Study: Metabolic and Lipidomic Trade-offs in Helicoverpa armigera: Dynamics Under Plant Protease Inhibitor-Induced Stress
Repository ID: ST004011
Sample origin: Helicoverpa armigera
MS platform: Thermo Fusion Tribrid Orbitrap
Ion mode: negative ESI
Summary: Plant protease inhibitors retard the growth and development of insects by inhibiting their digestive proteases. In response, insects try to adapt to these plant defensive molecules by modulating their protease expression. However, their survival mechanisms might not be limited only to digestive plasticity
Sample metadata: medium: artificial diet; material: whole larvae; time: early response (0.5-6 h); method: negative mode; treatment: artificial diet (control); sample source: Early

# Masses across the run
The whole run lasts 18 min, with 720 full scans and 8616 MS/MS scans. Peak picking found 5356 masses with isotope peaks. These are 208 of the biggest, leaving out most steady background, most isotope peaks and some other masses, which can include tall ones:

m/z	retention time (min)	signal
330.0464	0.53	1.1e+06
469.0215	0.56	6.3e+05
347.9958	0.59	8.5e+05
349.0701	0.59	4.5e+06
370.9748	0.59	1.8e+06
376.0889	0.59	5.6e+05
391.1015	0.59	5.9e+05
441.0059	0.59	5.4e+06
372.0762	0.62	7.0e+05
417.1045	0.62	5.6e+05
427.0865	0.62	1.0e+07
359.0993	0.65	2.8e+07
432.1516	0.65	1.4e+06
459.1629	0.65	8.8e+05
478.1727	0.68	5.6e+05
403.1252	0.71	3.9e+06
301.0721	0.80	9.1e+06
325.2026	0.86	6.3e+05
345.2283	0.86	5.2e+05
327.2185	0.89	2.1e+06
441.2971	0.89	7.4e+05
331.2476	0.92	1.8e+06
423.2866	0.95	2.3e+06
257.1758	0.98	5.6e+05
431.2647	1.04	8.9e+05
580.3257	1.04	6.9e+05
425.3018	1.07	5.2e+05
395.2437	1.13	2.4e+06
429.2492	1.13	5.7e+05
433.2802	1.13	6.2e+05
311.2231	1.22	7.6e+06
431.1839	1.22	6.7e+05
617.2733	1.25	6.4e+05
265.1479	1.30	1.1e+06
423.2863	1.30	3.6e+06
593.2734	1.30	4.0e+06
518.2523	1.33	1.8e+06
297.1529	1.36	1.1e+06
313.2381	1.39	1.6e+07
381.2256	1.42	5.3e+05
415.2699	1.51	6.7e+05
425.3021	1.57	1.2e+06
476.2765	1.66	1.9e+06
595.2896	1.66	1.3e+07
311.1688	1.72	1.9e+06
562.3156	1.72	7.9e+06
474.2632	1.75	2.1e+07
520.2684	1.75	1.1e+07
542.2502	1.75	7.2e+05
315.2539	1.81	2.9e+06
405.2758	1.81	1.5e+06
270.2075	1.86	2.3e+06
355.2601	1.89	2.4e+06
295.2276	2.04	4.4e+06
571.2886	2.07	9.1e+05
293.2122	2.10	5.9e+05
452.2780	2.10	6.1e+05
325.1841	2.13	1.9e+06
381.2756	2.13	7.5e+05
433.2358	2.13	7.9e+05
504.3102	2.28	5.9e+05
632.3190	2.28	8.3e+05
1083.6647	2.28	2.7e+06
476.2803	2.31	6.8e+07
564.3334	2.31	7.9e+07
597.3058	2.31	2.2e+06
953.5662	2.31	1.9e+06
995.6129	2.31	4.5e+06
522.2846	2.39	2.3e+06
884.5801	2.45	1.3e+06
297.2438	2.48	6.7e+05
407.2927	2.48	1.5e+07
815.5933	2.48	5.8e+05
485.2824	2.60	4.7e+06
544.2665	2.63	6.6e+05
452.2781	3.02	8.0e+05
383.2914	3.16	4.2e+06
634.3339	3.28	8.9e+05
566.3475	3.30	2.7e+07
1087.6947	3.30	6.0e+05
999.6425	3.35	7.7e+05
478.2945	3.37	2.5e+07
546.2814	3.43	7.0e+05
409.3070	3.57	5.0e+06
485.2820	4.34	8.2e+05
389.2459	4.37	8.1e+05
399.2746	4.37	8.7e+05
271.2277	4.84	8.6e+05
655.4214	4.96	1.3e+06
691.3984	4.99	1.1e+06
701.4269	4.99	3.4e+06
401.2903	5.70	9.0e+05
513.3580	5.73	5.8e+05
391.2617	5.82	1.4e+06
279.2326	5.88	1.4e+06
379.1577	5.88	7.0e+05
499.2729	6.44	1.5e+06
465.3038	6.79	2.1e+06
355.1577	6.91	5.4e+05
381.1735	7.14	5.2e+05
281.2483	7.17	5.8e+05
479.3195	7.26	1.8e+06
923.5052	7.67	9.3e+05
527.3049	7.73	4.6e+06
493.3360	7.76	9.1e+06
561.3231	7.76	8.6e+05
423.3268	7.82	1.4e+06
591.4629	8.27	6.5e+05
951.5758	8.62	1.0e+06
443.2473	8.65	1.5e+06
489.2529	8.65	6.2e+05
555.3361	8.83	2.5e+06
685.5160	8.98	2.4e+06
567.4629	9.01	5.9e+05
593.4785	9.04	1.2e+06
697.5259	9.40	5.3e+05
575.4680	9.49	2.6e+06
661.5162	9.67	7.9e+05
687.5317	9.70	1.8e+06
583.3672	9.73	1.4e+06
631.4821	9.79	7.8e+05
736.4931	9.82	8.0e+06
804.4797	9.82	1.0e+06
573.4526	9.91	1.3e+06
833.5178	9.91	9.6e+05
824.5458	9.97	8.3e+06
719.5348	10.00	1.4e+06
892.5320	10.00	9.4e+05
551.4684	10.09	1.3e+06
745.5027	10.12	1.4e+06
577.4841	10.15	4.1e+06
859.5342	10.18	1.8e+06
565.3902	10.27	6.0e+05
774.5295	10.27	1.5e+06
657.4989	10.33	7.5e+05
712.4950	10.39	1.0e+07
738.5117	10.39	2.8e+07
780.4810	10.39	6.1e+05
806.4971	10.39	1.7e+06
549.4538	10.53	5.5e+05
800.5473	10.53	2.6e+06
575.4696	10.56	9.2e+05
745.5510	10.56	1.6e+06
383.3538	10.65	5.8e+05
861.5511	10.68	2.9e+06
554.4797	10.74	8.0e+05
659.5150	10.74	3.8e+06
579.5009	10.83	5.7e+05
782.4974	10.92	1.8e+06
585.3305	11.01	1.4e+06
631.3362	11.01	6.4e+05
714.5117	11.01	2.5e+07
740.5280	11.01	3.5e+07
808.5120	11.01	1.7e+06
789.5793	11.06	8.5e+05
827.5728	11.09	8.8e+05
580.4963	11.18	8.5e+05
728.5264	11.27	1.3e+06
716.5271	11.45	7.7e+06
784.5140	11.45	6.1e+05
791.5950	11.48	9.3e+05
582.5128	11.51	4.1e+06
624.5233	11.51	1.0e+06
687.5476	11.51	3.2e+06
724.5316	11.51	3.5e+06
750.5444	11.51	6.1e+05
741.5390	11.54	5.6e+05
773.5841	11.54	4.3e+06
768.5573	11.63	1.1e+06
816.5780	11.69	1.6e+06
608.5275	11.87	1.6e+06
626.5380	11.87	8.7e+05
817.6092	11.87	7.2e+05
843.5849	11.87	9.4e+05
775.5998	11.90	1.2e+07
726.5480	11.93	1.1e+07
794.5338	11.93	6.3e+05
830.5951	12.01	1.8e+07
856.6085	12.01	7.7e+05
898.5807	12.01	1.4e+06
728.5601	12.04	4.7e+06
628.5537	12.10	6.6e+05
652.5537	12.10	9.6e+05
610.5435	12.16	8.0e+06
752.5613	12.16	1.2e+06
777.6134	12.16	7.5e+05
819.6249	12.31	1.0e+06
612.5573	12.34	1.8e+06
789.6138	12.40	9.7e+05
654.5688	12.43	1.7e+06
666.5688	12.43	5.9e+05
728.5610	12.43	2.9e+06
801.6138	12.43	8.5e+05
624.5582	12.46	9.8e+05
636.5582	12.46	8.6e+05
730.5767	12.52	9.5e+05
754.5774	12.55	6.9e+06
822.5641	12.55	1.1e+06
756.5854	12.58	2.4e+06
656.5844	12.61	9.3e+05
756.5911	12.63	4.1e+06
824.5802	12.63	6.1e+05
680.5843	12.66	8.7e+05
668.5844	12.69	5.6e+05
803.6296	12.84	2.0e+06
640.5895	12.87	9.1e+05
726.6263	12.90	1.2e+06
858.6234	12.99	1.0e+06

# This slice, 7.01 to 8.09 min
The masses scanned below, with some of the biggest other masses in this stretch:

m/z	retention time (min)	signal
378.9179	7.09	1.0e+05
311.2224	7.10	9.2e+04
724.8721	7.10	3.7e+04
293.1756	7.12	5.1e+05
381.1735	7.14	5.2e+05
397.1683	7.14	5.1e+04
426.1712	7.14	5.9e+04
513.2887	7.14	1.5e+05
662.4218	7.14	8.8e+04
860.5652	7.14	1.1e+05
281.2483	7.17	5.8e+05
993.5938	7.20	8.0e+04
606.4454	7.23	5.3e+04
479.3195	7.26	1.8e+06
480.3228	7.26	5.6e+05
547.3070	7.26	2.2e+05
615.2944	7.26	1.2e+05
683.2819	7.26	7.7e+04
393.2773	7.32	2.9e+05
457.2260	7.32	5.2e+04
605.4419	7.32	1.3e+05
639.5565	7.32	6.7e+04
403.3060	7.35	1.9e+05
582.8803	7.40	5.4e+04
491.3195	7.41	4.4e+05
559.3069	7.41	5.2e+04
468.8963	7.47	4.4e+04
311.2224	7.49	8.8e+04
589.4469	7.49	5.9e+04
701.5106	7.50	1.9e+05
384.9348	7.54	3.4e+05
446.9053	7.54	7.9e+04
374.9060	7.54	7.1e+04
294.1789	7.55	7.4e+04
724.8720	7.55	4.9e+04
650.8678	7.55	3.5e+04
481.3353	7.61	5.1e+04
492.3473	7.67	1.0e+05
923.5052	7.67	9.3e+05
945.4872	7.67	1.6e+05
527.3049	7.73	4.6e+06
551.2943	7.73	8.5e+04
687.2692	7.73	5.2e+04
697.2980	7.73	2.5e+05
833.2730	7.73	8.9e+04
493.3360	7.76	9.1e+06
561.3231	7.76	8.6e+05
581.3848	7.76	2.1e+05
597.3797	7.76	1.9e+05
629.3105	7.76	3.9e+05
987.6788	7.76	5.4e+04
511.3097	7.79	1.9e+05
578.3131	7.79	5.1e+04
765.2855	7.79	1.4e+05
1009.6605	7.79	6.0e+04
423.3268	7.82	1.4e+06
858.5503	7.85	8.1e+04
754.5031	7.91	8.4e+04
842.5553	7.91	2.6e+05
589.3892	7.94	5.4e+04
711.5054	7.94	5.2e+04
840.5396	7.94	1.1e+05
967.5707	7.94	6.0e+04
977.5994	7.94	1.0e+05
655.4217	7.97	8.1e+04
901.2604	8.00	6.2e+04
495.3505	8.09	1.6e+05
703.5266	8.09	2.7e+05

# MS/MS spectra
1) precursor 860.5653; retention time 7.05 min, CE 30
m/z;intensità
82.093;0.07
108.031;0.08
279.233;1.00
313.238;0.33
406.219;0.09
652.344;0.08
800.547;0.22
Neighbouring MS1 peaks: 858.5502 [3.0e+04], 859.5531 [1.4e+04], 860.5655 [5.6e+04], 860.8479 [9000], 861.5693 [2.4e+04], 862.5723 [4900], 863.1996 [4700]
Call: Likely formula C44H82NO10P ([M+HCOO]-, ion C45H83NO12P-). Likely class: Glycerophospholipids.
Fragment ions:
  108.031 C2H6NO4-
  279.233 C18H31O2-
  313.238 C18H33O4-
  652.344 C30H55NO12P-
  800.547 C43H79NO10P-

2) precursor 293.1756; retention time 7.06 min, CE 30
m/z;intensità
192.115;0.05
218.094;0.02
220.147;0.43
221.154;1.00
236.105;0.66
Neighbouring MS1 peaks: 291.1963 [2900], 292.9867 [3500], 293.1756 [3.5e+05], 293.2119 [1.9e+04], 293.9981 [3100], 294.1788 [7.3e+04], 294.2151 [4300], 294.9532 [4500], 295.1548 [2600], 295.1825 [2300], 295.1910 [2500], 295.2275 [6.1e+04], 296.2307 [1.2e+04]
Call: Precursor ion composition C17H25O4-; no structure assigned.
Fragment ions:
  220.147 C14H20O2-•
  221.154 C14H21O2-
  236.105 C13H16O4-•

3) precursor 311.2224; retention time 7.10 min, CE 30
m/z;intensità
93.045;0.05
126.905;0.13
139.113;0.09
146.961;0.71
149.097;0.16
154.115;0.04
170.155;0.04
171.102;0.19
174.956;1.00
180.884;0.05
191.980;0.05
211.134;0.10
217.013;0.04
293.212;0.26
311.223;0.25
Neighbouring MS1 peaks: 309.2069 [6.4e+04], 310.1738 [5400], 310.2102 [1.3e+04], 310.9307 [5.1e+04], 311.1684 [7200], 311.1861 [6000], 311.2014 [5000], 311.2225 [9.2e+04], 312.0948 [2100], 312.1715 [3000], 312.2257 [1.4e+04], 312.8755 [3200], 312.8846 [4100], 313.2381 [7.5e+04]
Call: Tentative composition C18H31O4-. Much of the strong signal is not assigned to this ion.

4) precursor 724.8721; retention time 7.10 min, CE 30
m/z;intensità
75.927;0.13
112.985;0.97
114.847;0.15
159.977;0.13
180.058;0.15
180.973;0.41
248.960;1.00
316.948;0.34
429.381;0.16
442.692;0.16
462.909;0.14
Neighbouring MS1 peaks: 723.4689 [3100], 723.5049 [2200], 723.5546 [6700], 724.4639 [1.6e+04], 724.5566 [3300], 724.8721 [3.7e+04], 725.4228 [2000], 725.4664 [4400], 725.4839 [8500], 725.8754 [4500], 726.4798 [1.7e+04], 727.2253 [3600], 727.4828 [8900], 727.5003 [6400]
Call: Likely salt cluster ion: C11H7O18F6Na8-.

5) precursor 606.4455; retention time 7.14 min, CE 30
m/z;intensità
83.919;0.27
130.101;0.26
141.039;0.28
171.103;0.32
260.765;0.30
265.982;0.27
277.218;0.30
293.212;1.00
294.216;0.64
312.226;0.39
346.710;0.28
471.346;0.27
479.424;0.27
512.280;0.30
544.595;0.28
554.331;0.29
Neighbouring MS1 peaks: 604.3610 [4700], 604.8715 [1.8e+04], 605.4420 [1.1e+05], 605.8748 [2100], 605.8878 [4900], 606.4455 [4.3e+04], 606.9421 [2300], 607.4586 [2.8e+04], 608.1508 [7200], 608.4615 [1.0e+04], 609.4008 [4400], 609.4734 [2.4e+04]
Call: Tentative composition C36H61O7-. What was isolated is the M+1 isotope of that ion.

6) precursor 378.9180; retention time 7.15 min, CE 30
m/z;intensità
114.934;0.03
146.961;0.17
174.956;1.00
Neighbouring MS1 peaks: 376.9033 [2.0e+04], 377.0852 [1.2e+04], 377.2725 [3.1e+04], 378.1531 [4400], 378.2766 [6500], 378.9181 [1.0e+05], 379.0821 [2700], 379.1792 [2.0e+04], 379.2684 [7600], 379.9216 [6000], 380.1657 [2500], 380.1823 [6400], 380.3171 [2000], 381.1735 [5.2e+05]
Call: Formula candidates: C7H9BrClN2O9- 0.66. If C7H9BrClN2O9-: fragment formulas: 174.956 C4ClN2O4-, 146.961 C3ClN2O3-.

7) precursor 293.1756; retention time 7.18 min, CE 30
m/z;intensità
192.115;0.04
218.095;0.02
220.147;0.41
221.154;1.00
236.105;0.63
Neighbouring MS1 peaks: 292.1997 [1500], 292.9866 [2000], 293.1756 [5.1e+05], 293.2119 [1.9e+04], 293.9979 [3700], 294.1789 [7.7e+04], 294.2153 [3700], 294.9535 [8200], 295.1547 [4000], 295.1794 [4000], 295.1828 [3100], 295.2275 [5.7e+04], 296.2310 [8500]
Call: The ion is best explained as C17H25O4-.
Fragment ions:
  220.147 C14H20O2-•
  221.154 C14H21O2-
  236.105 C13H16O4-•

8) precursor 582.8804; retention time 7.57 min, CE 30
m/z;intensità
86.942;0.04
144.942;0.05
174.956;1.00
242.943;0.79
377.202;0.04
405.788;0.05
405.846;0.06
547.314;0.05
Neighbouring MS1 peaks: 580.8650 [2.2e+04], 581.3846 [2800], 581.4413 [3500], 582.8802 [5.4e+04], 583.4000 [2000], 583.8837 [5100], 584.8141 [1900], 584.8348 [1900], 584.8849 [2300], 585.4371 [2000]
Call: Reads as inorganic or metal-containing ion.

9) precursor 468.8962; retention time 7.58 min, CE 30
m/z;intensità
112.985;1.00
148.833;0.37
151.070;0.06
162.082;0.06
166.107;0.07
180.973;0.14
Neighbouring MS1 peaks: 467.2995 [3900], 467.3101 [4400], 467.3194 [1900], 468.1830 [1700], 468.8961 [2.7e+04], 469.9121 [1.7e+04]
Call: Reads as inorganic or metal-containing ion.

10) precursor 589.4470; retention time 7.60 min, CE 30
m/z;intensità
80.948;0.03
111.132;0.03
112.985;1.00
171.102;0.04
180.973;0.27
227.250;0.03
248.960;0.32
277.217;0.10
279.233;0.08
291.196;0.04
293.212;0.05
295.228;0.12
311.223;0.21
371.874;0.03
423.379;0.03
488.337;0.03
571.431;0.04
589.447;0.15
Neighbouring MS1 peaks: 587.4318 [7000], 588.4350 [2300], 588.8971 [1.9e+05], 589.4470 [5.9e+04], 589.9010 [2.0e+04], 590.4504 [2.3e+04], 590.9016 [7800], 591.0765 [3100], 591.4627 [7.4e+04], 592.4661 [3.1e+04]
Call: Tentative composition C36H61O6-. This ion alone may not settle the call. Much of the strong signal is not assigned to this ion. The spectrum may be mixed.

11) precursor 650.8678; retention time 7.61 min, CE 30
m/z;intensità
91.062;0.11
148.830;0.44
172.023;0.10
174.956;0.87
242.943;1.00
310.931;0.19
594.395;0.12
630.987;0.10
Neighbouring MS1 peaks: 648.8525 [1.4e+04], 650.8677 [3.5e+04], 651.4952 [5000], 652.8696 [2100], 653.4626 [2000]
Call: Reads as inorganic or metal-containing ion.

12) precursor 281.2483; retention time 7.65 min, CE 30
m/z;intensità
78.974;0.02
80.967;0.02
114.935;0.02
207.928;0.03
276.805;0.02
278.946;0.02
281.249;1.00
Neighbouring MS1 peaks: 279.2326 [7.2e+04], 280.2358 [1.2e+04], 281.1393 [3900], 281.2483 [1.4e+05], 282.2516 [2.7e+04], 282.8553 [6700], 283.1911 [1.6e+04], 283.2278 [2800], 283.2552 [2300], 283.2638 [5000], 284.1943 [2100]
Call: Tentative composition C18H33O2-. May be an in-source fragment.

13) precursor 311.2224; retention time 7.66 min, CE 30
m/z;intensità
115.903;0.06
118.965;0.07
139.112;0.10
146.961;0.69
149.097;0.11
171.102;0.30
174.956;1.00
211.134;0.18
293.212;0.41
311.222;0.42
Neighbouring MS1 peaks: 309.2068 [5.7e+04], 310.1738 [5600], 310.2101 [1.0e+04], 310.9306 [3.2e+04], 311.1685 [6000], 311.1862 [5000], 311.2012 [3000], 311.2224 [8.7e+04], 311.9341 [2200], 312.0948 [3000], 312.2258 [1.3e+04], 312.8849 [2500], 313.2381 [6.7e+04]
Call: Tentative composition C18H31O4-.

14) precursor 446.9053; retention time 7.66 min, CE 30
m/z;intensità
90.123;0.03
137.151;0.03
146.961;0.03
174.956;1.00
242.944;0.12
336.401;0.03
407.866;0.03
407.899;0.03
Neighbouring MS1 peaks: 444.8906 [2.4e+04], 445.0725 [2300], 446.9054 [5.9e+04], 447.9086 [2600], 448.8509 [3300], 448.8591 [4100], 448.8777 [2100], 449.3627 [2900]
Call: Reads as inorganic or metal-containing ion. A better scan would help confirm this.

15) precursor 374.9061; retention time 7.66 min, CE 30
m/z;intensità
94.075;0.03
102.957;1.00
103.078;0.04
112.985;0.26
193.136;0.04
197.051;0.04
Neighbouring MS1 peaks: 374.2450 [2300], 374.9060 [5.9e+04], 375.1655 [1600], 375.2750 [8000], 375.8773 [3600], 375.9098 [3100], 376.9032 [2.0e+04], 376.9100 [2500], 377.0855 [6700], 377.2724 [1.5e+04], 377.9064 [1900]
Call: Reads as inorganic or metal-containing ion.

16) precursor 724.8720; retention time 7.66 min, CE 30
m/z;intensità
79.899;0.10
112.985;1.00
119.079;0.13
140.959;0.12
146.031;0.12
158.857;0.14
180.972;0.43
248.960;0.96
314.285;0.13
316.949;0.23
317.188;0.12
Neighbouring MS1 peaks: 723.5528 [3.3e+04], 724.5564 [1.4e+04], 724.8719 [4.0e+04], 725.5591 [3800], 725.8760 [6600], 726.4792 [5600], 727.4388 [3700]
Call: Likely salt cluster ion: C11H7O18F6Na8-.

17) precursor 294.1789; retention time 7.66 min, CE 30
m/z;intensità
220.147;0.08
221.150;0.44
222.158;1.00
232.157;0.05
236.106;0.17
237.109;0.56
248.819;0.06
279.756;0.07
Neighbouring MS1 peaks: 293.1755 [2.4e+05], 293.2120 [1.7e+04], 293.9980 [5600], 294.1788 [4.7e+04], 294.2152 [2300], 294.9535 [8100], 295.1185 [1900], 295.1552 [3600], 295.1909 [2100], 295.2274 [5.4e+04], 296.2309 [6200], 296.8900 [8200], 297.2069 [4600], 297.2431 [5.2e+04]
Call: Composition C17H25O4-; not identified further. What was isolated is the M+1 isotope of that ion.

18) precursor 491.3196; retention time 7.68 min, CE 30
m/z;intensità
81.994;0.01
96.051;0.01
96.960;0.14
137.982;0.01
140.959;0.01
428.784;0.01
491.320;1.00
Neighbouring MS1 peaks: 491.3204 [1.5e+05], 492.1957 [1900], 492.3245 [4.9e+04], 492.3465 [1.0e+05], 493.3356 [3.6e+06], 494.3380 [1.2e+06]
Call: [M-H]- of C29H48O4S; probably CCC(C=CC(C)C1CCC2C3CC=C4CC(OS(=O)(=O)O)CCC4(C)C3CCC12C)C(C)C or a near isomer. Likely class: Steroids and steroid derivatives.
Fragment ions:
  96.960 HO4S-
  491.320 C29H47O4S- (precursor)
Possible structures for C29H48O4S [M-H]- (probability):
  CCC(C=CC(C)C1CCC2C3CC=C4CC(OS(=O)(=O)O)CCC4(C)C3CCC12C)C(C)C: 0.28
  Hymenosulfate, CC(=CC(C)C1CCC2C3CC=C4CC(OS(=O)(=O)O)CCC4(C)C3CCC12C)C(C)C(C)C: 0.11
  C=C(C)C(C)C(C)CC(C)C1CCC2C3CC=C4CC(OS(=O)(=O)O)CCC4(C)C3CCC12C: 0.11
  C=C(C)C(C)C=CC(C)C1CCC2(C)C3CCC4CC(OS(=O)(=O)O)CCC4(C)C3CCC12C: 0.03
  not listed: 0.47

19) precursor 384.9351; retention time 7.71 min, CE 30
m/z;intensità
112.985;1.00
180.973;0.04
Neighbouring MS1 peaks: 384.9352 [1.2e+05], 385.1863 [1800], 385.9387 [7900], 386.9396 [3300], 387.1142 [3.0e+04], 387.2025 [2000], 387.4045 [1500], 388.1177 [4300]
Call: Reads as inorganic or metal-containing ion.

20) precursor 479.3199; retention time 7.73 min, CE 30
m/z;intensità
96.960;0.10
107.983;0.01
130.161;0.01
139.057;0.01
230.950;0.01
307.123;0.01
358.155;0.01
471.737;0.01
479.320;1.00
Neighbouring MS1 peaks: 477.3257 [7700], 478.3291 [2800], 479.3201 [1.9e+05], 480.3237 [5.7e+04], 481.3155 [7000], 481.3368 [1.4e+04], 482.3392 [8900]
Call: Tentatively CC(C)C(C)CCC(C)C1CCC2C3CC=C4CC(OS(=O)(=O)O)CCC4(C)C3CCC12C or a related isomer (C28H48O4S, [M-H]-). Likely class: Steroids and steroid derivatives.
Fragment ions:
  96.960 HO4S-
  479.320 C28H47O4S- (precursor)
Possible structures for C28H48O4S [M-H]- (probability):
  CC(C)C(C)CCC(C)C1CCC2C3CC=C4CC(OS(=O)(=O)O)CCC4(C)C3CCC12C: 0.20
  CC1CCC2(C)C(=CCC3C2CCC2(C)C(C(C)CCC(OS(=O)(=O)O)C(C)C)CCC32)C1: 0.06
  not listed: 0.74

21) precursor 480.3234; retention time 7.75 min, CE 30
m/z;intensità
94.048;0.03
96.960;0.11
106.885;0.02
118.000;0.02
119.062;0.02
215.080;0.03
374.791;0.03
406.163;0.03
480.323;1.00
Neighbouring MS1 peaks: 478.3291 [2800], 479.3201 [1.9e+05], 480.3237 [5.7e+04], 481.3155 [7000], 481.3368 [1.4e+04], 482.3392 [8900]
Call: Tentative composition C28H47O4S-. What was isolated is the M+1 isotope of that ion.

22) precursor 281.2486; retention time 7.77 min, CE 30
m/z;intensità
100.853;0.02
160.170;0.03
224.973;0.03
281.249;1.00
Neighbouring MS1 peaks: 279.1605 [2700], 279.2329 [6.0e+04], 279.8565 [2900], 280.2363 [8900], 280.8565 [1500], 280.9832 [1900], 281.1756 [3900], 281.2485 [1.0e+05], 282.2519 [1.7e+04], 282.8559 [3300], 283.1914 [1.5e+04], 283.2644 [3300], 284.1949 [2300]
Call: Tentative composition C18H33O2-. May be an in-source fragment.

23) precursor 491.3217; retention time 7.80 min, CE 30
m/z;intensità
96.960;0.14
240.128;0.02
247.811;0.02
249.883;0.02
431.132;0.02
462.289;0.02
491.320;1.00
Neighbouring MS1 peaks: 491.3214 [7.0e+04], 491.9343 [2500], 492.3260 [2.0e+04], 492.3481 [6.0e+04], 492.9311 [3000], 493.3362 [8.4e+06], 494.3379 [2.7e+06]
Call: Tentatively CCC(C=CC(C)C1CCC2C3CC=C4CC(OS(=O)(=O)O)CCC4(C)C3CCC12C)C(C)C or a related isomer (C29H48O4S, [M-H]-).
Fragment ions:
  96.960 HO4S-
  491.320 C29H47O4S- (precursor)
Possible structures for C29H48O4S [M-H]- (probability):
  CCC(C=CC(C)C1CCC2C3CC=C4CC(OS(=O)(=O)O)CCC4(C)C3CCC12C)C(C)C: 0.30
  Hymenosulfate, CC(=CC(C)C1CCC2C3CC=C4CC(OS(=O)(=O)O)CCC4(C)C3CCC12C)C(C)C(C)C: 0.07
  C=C(C)C(C)C(C)CC(C)C1CCC2C3CC=C4CC(OS(=O)(=O)O)CCC4(C)C3CCC12C: 0.07
  not listed: 0.56

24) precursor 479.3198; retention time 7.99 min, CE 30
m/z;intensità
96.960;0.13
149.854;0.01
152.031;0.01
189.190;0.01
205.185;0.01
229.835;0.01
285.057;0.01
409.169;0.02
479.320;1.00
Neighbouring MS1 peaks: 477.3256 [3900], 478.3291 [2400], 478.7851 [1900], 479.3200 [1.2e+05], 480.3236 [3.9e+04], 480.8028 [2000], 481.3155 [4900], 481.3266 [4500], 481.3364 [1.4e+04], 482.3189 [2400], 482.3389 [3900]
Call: [M-H]- of C28H48O4S; probably CC(C)C(C)CCC(C)C1CCC2C3CC=C4CC(OS(=O)(=O)O)CCC4(C)C3CCC12C or a near isomer. Likely class: Steroids and steroid derivatives.
Fragment ions:
  96.960 HO4S-
  479.320 C28H47O4S- (precursor)
Possible structures for C28H48O4S [M-H]- (probability):
  CC(C)C(C)CCC(C)C1CCC2C3CC=C4CC(OS(=O)(=O)O)CCC4(C)C3CCC12C: 0.20
  CC(C)CCCC(C)C1CCC2C1(C)CCC1C3(C)CCC(OS(=O)(=O)O)CC3=CCC12C: 0.07
  C=C(CCC(C)C1CCC2C3CCC4CC(OS(=O)(=O)O)CCC4(C)C3CCC12C)C(C)C: 0.05
  CC1CCC2(C)C(=CCC3C2CCC2(C)C(C(C)CCC(OS(=O)(=O)O)C(C)C)CCC32)C1: 0.04
  not listed: 0.64

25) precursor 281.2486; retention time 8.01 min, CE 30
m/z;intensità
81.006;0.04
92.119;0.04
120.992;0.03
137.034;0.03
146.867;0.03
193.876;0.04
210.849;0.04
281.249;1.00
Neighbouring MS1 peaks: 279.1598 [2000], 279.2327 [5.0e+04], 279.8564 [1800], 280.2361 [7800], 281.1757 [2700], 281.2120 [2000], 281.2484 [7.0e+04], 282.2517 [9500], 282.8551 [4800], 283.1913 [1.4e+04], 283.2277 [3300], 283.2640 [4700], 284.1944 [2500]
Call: Tentative composition C18H33O2-. May be an in-source fragment.

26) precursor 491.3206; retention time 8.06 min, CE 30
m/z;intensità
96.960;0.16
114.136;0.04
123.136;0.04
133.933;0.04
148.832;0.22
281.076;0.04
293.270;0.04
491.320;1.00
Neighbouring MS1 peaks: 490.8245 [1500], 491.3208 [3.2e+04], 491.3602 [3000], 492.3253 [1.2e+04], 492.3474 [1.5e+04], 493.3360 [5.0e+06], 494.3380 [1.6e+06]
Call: Likely formula C29H48O4S ([M-H]-, ion C29H47O4S-).

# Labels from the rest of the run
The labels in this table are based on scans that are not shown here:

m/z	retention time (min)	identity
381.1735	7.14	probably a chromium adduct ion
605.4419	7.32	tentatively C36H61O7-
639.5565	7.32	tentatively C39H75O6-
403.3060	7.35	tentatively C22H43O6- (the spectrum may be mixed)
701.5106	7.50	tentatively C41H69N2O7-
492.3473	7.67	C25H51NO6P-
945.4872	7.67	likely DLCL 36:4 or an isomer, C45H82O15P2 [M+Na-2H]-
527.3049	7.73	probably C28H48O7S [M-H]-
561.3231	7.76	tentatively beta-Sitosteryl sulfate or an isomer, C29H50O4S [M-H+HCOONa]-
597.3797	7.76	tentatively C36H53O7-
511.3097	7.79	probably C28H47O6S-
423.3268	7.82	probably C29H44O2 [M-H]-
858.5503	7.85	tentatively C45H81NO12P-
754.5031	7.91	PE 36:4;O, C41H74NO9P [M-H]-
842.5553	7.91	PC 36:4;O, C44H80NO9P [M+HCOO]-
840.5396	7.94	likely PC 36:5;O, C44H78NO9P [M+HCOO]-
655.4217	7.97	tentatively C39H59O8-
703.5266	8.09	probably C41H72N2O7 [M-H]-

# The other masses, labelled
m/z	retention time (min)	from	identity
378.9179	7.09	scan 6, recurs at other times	not assigned (perhaps background, or a peak's tail)
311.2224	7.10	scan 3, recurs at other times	tentatively C18H31O4- (the spectrum may be mixed) (perhaps background, or a peak's tail)
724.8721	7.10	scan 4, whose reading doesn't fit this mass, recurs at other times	not assigned (perhaps background, or a peak's tail)
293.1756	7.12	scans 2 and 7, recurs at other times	C17H25O4- (perhaps background, or a peak's tail)
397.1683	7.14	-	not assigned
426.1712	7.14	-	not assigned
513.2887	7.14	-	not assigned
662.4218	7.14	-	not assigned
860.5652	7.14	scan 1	probably C44H82NO10P [M+HCOO]-
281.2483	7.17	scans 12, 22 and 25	tentatively C18H33O2-
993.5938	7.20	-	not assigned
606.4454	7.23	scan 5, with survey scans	probably an isotope peak of 605.4419
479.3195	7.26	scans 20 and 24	likely CC(C)C(C)CCC(C)C1CCC2C3CC=C4CC(OS(=O)(=O)O)CCC4(C)C3CCC12C or an isomer, C28H48O4S [M-H]-
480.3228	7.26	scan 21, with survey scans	probably an isotope peak of 479.3195
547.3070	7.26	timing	probably [M-H+HCOONa]- of the molecule that gives 479.3195 (C28H48O4S)
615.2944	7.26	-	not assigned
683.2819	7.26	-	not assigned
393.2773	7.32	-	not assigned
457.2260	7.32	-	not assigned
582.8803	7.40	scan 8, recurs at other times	probably an inorganic or metal-containing ion (perhaps background, or a peak's tail)
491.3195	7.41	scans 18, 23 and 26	likely CCC(C=CC(C)C1CCC2C3CC=C4CC(OS(=O)(=O)O)CCC4(C)C3CCC12C)C(C)C or an isomer, C29H48O4S [M-H]-
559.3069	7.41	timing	probably [M-H+HCOONa]- of the molecule that gives 491.3195 (C29H48O4S)
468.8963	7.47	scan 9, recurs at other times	probably an inorganic or metal-containing ion (perhaps background, or a peak's tail)
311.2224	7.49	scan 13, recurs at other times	tentatively C18H31O4- (perhaps background, or a peak's tail)
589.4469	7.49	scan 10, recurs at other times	tentatively C36H61O6- (the spectrum may be mixed) (perhaps background, or a peak's tail)
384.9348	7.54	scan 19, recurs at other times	probably an inorganic or metal-containing ion (perhaps background, or a peak's tail)
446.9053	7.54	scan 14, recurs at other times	probably an inorganic or metal-containing ion (perhaps background, or a peak's tail)
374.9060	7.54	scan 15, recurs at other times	probably an inorganic or metal-containing ion (perhaps background, or a peak's tail)
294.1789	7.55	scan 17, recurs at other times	perhaps an isotope peak of C17H25O4- (perhaps background, or a peak's tail)
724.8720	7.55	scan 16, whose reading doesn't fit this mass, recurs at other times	not assigned (perhaps background, or a peak's tail)
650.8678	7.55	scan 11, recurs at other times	probably an inorganic or metal-containing ion (perhaps background, or a peak's tail)
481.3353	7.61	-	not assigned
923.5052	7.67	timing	probably [M-H]- of the molecule that gives 945.4872 (likely DLCL 36:4 or an isomer)
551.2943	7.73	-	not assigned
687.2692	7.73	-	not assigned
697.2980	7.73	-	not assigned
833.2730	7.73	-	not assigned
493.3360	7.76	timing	probably [M-H]- of the molecule that gives 561.3231 (tentatively beta-Sitosteryl sulfate or an isomer)
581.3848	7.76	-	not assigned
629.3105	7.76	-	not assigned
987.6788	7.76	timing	probably [2M-H]- of the molecule that gives 561.3231 (tentatively beta-Sitosteryl sulfate or an isomer)
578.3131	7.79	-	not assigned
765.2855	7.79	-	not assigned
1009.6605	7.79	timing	probably [2M+Na-2H]- of the molecule that gives 561.3231 (tentatively beta-Sitosteryl sulfate or an isomer)
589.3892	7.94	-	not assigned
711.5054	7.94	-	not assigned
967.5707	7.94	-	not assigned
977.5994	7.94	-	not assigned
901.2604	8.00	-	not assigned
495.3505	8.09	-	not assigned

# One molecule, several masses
- At 7.26 min, 2 masses probably come from one molecule, likely CC(C)C(C)CCC(C)C1CCC2C3CC=C4CC(OS(=O)(=O)O)CCC4(C)C3CCC12C or an isomer (C28H48O4S): 479.3195 [M-H]- and 547.3070 [M-H+HCOONa]-.
- At 7.41 min, 2 masses probably come from one molecule, likely CCC(C=CC(C)C1CCC2C3CC=C4CC(OS(=O)(=O)O)CCC4(C)C3CCC12C)C(C)C or an isomer (C29H48O4S): 491.3195 [M-H]- and 559.3069 [M-H+HCOONa]-.
- At 7.67 min, 2 masses probably come from one molecule, likely DLCL 36:4 or an isomer (C45H82O15P2): 945.4872 [M+Na-2H]- and 923.5052 [M-H]-.
- At 7.76 min, 4 masses probably come from one molecule, tentatively beta-Sitosteryl sulfate or an isomer (C29H50O4S): 561.3231 [M-H+HCOONa]-, 493.3360 [M-H]-, 987.6788 [2M-H]- and 1009.6605 [2M+Na-2H]-.